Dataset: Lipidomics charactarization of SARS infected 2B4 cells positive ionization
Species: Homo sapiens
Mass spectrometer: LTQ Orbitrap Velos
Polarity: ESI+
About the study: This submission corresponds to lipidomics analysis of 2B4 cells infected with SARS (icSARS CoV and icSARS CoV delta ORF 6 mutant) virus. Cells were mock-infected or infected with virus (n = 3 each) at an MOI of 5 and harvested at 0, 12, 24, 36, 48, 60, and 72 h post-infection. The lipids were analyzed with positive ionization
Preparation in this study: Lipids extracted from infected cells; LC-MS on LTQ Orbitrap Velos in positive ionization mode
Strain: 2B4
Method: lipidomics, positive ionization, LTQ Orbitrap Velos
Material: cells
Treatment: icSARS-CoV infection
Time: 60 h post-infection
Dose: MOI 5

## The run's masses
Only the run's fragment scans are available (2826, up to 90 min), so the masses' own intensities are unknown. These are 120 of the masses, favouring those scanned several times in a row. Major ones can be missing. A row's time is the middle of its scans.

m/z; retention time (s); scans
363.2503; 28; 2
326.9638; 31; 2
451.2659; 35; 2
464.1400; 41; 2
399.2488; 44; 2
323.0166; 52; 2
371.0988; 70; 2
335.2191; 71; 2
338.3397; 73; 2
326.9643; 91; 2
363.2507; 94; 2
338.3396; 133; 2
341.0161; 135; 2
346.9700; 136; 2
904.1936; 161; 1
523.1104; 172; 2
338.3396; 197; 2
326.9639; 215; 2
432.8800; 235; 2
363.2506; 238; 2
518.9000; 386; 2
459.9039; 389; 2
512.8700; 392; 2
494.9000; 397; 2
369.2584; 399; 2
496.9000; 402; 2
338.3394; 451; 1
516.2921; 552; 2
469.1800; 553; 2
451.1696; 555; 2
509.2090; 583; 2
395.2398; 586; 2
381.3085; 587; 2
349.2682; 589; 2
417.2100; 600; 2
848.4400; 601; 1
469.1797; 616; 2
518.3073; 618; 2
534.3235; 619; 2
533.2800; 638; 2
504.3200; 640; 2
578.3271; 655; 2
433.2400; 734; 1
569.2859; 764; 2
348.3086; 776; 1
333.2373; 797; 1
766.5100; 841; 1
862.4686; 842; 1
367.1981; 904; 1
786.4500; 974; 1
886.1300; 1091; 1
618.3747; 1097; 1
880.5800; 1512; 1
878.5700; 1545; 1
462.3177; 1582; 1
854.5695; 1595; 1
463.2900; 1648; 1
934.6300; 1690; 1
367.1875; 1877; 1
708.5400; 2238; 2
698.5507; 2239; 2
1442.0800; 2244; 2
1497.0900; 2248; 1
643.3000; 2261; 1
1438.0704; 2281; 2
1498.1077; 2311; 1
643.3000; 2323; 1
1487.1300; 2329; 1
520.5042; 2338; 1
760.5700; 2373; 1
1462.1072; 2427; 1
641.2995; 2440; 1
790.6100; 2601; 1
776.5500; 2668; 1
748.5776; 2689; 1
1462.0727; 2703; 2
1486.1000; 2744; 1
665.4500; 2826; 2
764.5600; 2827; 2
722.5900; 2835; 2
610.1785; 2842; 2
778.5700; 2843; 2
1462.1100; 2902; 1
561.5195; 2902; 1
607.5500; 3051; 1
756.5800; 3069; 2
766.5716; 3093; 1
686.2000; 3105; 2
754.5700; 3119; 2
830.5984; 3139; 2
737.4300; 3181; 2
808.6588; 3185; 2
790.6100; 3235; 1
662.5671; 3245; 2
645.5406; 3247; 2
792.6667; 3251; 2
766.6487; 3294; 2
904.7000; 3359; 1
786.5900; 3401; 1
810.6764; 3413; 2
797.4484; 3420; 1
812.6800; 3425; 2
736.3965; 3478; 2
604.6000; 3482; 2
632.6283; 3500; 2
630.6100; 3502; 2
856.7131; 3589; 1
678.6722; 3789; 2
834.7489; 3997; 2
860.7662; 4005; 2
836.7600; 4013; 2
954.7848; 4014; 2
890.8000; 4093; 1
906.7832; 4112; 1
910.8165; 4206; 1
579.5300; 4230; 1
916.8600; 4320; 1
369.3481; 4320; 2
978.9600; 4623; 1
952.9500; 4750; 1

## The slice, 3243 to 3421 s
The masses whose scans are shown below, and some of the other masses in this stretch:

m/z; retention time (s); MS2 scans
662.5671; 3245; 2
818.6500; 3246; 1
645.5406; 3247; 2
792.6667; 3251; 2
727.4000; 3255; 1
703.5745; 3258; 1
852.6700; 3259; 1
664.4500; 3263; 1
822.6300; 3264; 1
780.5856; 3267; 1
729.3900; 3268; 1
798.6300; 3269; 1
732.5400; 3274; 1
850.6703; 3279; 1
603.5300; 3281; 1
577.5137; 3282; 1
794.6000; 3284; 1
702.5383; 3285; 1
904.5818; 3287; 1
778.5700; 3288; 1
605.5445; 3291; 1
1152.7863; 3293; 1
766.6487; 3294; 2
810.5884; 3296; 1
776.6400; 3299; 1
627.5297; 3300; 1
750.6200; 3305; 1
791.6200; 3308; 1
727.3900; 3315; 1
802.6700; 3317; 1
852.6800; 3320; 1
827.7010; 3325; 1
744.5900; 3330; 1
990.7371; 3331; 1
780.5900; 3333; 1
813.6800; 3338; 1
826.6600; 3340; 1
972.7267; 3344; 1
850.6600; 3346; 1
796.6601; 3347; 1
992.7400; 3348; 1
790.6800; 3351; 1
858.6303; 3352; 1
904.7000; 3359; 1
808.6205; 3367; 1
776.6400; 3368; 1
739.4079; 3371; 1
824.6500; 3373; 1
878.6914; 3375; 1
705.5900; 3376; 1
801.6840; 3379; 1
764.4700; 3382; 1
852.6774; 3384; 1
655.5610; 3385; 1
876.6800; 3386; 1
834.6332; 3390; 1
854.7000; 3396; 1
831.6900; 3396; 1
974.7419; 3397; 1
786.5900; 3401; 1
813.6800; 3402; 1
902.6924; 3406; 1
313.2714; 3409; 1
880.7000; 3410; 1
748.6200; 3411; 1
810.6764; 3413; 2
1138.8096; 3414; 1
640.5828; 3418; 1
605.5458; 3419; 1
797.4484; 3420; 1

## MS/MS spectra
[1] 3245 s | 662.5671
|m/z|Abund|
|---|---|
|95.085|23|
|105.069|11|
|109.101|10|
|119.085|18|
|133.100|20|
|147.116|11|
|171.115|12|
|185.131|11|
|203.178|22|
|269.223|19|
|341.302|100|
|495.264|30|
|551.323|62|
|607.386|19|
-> Ion formula probably C41H76NO5+.
Peak assignments: 95.085 C7H11+ | 105.069 C8H9+ | 109.101 C8H13+ | 119.085 C9H11+ | 133.100 C10H13+ | 147.116 C11H15+ | 171.115 C13H15+ | 185.131 C14H17+ | 203.178 C15H23+ | 269.223 C20H29+ | 341.302 C21H41O3+

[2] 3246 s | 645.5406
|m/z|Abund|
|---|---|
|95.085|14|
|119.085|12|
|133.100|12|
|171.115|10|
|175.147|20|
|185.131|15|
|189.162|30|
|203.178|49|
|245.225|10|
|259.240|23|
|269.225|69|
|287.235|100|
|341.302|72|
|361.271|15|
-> C41H73O5+; most likely C41H72O5 as [M+H]+. No structure assigned.
Peak assignments: 95.085 C7H11+ | 119.085 C9H11+ | 133.100 C10H13+ | 171.115 C13H15+ | 175.147 C13H19+ | 185.131 C14H17+ | 189.162 C14H21+ | 203.178 C15H23+ | 245.225 C18H29+ | 259.240 C19H31+ | 269.225 C20H29+ | 287.235 C20H31O+ | 341.302 C21H41O3+ | 361.271 C23H37O3+

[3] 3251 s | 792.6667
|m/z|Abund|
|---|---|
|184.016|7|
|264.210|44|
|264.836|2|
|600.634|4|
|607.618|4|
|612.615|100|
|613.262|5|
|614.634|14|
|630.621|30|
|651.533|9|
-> Likely the lipid HexCer 42:2;O2 (C48H91NO8, [M+H-H2O]+). A better scan would help confirm this.
Peak assignments: 630.621 C42H80NO2+ loss of C6H10O5

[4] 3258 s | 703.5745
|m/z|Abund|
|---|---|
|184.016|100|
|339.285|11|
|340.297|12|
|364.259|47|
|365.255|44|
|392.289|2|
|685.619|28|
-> Formula candidates: C39H80N2O6P+, score 0.09. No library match.

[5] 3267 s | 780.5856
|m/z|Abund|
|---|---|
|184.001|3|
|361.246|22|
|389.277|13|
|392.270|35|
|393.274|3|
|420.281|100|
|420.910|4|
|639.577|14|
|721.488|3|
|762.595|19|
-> Composition C45H83NO7P+; not identified further. A better scan would help confirm this.
Peak assignments: 361.246 C19H38O4P+ | 389.277 C21H42O4P+

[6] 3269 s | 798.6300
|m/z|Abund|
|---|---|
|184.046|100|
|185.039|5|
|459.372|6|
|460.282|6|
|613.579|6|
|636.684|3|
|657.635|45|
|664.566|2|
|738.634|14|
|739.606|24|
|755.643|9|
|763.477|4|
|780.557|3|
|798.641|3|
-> Ion formula probably C44H90NNaO7P+. Another ion of the same compound would help confirm this.

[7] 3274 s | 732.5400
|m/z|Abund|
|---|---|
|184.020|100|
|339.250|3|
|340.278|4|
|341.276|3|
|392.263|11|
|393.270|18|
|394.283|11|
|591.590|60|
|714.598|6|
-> Formula candidates: C40H80NO6P2+, score 0.13. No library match.

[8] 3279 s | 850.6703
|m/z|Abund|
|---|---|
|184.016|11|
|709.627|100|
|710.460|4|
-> Likely the lipid HexCer 42:1;O3 (C48H93NO9, [M+Na]+). Another ion of the same compound would help confirm this.

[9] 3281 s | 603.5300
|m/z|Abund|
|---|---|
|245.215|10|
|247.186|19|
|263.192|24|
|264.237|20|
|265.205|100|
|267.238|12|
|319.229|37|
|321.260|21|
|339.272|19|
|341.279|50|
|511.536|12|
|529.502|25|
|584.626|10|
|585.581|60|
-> Composition C39H71O4+; not identified further. A better scan would help confirm this.

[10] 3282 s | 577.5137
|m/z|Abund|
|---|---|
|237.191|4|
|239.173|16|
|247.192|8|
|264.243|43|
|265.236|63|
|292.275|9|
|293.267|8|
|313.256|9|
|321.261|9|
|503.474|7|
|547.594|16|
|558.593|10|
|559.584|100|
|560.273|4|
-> Ion formula probably C37H69O4+. A better scan would help confirm this. Much of the strong signal is not assigned to this ion.

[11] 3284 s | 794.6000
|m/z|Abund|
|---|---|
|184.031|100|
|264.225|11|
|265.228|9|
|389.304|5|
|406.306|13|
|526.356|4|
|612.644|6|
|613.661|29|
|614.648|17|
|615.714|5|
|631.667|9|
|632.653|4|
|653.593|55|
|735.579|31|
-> Ion formula probably C46H85NO7P+.
Peak assignments: 389.304 C25H41O3+ | 612.644 C43H82N+ loss of C3H3O7P | 613.661 C44H85+ loss of C2NO7P

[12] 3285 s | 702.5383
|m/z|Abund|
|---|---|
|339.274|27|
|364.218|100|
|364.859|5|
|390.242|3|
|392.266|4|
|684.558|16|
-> Tentatively the lipid PE O-34:2 (C39H76NO7P, [M+H]+). A better scan would help confirm this.

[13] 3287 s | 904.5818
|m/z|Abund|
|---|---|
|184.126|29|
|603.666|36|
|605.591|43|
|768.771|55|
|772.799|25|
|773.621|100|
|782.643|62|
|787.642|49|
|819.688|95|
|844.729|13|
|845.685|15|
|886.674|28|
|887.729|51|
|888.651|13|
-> Ion formula probably C47H87NO13P+. A better scan would help confirm this. Much of the strong signal is not assigned to this ion.

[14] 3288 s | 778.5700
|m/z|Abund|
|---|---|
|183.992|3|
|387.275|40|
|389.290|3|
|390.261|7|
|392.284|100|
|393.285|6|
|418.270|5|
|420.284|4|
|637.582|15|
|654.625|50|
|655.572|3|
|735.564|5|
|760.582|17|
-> Ion formula probably C45H81NO7P+.
Peak assignments: 390.261 C23H36NO4+ | 735.564 C44H80O6P+ loss of HNCO

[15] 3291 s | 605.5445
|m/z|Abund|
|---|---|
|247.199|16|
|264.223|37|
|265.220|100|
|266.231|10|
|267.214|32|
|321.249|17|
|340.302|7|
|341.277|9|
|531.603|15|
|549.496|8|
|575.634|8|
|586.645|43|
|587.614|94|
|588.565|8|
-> Ion formula probably C39H73O4+. A better scan would help confirm this. Much of the strong signal is not assigned to this ion.

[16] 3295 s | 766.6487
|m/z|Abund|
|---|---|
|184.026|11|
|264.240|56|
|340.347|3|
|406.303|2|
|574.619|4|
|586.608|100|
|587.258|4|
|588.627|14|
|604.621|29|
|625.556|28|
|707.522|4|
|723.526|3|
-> Likely the lipid HexCer 40:1;O2 (C46H89NO8, [M+H-H2O]+). A better scan would help confirm this.

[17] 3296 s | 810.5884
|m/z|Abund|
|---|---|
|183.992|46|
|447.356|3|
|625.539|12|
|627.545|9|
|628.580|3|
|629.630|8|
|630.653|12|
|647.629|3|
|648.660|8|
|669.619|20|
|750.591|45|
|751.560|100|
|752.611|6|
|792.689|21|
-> Ion formula probably C46H85NO8P+. A better scan would help confirm this.
Peak assignments: 630.653 C43H84NO+ loss of C3HO7P | 669.619 C45H81O3+ loss of CH4NO5P | 751.560 C44H80O7P+ loss of C2H5NO

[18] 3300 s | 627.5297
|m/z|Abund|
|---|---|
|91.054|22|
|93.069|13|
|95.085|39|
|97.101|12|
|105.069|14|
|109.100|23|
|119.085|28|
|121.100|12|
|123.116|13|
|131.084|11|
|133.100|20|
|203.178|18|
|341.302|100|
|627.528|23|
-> Ion formula probably C41H71O4+.
Peak assignments: 91.054 C7H7+ | 93.069 C7H9+ | 95.085 C7H11+ | 97.101 C7H13+ | 105.069 C8H9+ | 109.100 C8H13+ | 119.085 C9H11+ | 121.100 C9H13+ | 123.116 C9H15+ | 131.084 C10H11+ | 133.100 C10H13+ | 203.178 C15H23+ | 341.302 C21H41O3+ | 627.528 C41H71O4+ precursor

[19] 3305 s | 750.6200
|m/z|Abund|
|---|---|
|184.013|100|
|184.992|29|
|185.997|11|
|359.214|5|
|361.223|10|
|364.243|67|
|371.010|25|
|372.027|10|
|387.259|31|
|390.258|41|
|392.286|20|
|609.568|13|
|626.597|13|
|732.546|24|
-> Ion formula probably C45H84NO7+. A better scan would help confirm this.
Peak assignments: 361.223 C18H33O7+

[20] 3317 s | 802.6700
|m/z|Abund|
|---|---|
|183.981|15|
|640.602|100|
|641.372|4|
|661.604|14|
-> Likely the lipid HexCer 40:0;O3 (C46H91NO9, [M+H]+). A better scan would help confirm this.
Peak assignments: 640.602 C43H78NO2+ | 661.604 C43H81O4+

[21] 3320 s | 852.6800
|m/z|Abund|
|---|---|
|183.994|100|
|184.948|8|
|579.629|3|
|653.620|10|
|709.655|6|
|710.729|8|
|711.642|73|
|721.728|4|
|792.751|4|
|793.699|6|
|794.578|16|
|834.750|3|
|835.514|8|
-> Ion formula probably C50H95NO7P+. A better scan would help confirm this.

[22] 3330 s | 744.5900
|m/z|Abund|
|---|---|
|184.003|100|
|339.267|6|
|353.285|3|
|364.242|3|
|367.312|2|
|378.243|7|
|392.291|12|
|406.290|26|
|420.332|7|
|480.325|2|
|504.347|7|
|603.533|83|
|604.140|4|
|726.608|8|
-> Formula candidates: C42H83NO7P+, score 0.46. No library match.

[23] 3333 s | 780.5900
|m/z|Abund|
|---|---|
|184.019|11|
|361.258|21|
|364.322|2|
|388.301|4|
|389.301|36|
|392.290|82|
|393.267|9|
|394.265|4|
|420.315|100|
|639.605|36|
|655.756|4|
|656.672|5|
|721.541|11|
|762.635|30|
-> Ion formula probably C45H83NO7P+. A better scan would help confirm this.
Peak assignments: 389.301 C25H41O3+ | 639.605 C44H79O2+ loss of CH4NO5P

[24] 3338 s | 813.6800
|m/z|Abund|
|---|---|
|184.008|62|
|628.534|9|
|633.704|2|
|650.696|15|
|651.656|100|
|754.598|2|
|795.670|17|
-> Ion formula probably C47H94N2O6P+. A better scan would help confirm this.
Peak assignments: 795.670 C47H92N2O5P+ loss of H2O

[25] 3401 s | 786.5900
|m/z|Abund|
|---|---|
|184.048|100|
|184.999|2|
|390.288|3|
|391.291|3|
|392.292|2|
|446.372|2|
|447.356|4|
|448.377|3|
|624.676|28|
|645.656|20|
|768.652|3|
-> Ion formula probably C44H85NO8P+. A better scan would help confirm this.

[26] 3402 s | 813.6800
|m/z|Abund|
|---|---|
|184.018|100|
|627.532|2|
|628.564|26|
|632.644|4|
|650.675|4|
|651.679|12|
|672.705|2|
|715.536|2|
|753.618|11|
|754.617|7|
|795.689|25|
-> Ion formula probably C47H94N2O6P+.

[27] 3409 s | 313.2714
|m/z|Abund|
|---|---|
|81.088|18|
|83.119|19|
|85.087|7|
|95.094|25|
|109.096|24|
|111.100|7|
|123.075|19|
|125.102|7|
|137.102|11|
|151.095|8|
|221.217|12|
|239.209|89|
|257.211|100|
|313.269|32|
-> Composition C19H37O3+; not identified further. A better scan would help confirm this. Much of the strong signal is not assigned to this ion.

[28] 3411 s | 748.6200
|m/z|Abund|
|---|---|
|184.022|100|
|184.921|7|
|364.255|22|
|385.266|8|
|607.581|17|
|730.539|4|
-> Ion formula probably C42H87NO7P+. A better scan would help confirm this. Much of the strong signal is not assigned to this ion.

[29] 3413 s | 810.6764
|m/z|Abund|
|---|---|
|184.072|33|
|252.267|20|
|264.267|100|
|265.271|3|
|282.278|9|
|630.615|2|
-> The fragments point to hexosylceramide: HexCer 18:1;O2/24:1, C48H91NO8, [M+H]+.
Peak assignments: 252.267 C17H34N+ | 264.267 C18H34N+ | 282.278 C18H36NO+

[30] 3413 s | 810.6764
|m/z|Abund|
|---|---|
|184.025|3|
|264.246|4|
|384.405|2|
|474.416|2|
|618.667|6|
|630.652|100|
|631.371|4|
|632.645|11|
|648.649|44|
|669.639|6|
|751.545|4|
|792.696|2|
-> Tentatively the lipid HexCer 42:2;O2 (C48H91NO8, [M+H]+). A better scan would help confirm this.
Peak assignments: 630.652 C43H84NO+ loss of C5H8O7 | 669.639 C42H85O5+ loss of C6H7NO3

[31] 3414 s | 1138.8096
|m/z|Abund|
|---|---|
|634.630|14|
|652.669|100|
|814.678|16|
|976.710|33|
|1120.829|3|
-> C60H116NO18+; most likely C60H115NO18 as [M+H]+. No structure assigned.
Peak assignments: 652.669 C46H86N+ | 814.678 C47H92NO9+ | 976.710 C49H102NO17+ loss of C11H14O

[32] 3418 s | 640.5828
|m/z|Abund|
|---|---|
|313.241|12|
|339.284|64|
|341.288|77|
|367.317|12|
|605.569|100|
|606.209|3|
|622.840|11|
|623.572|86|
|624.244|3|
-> Ion formula probably C39H78NO5+.
Peak assignments: 339.284 C21H39O3+ | 367.317 C23H43O3+

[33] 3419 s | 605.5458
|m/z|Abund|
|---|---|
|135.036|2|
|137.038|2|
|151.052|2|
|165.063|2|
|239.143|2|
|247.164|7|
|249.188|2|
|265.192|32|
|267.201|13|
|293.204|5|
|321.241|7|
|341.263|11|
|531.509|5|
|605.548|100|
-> C39H73O4+; most likely C39H74O5 as [M+H-H2O]+. No structure assigned. Likely class: Glycerolipids. A better scan would help confirm this.
Peak assignments: 265.192 C20H25+ | 321.241 C20H33O3+ | 341.263 C20H37O4+ | 531.509 C36H67O2+ loss of C3H6O2 | 605.548 C39H73O4+ precursor

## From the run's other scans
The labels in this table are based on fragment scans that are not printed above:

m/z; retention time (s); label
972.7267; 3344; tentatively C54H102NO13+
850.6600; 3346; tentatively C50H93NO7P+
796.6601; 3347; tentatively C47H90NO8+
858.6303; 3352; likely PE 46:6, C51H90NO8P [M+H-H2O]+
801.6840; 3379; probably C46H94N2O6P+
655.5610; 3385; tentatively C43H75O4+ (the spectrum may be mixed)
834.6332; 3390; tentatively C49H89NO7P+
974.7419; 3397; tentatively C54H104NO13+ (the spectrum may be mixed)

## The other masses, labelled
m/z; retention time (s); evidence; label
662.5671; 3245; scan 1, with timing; probably [M+NH4]+ of the molecule that gives 645.5406 (C41H72O5)
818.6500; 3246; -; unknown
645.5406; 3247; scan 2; probably C41H72O5 [M+H]+
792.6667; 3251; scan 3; likely HexCer 42:2;O2, C48H91NO8 [M+H-H2O]+
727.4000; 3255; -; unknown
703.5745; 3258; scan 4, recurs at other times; unknown (perhaps background, or a peak's tail)
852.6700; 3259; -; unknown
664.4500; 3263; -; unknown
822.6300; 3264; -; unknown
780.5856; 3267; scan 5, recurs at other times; probably C45H83NO7P+ (perhaps background, or a peak's tail)
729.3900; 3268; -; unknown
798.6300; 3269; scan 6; tentatively C44H90NNaO7P+
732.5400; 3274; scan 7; unknown
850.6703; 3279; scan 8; likely HexCer 42:1;O3, C48H93NO9 [M+Na]+
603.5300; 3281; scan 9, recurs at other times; probably C39H71O4+ (perhaps background, or a peak's tail)
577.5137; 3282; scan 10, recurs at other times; tentatively C37H69O4+ (the spectrum may be mixed) (perhaps background, or a peak's tail)
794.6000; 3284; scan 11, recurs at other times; tentatively C46H85NO7P+ (perhaps background, or a peak's tail)
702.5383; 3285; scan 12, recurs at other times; tentatively PE O-34:2, C39H76NO7P [M+H]+ (perhaps background, or a peak's tail)
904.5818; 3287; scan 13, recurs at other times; tentatively C47H87NO13P+ (the spectrum may be mixed) (perhaps background, or a peak's tail)
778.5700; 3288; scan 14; tentatively C45H81NO7P+
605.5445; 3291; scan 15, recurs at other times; tentatively C39H73O4+ (the spectrum may be mixed) (perhaps background, or a peak's tail)
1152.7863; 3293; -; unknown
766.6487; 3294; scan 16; likely HexCer 40:1;O2, C46H89NO8 [M+H-H2O]+
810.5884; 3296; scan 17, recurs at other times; tentatively C46H85NO8P+ (perhaps background, or a peak's tail)
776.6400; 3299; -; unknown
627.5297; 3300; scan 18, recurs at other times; tentatively C41H71O4+ (perhaps background, or a peak's tail)
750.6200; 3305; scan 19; tentatively C45H84NO7+
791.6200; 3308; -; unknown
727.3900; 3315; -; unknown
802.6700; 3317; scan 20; likely HexCer 40:0;O3, C46H91NO9 [M+H]+
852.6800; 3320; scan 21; tentatively C50H95NO7P+
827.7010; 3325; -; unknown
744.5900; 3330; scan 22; unknown
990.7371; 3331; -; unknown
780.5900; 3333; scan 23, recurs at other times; tentatively C45H83NO7P+ (perhaps background, or a peak's tail)
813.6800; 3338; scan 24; tentatively C47H94N2O6P+
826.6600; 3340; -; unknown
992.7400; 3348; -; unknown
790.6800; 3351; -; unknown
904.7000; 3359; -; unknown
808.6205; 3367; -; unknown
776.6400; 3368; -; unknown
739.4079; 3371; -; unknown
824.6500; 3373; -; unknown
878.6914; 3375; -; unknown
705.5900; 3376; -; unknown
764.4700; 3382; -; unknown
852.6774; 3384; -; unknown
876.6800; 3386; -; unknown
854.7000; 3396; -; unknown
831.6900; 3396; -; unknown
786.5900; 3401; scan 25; tentatively C44H85NO8P+
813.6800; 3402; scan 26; tentatively C47H94N2O6P+
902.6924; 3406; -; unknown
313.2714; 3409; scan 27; probably C19H37O3+ (the spectrum may be mixed)
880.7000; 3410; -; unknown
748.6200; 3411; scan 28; tentatively C42H87NO7P+ (the spectrum may be mixed)
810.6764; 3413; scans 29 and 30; HexCer 18:1;O2/24:1, C48H91NO8 [M+H]+
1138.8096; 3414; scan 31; probably C60H115NO18 [M+H]+
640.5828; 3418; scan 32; tentatively C39H78NO5+
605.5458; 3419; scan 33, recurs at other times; probably C39H74O5 [M+H-H2O]+ (perhaps background, or a peak's tail)
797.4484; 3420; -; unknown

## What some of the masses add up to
- At 3247 s, 2 masses probably come from one molecule, C41H72O5: 645.5406 [M+H]+ and 662.5671 [M+NH4]+.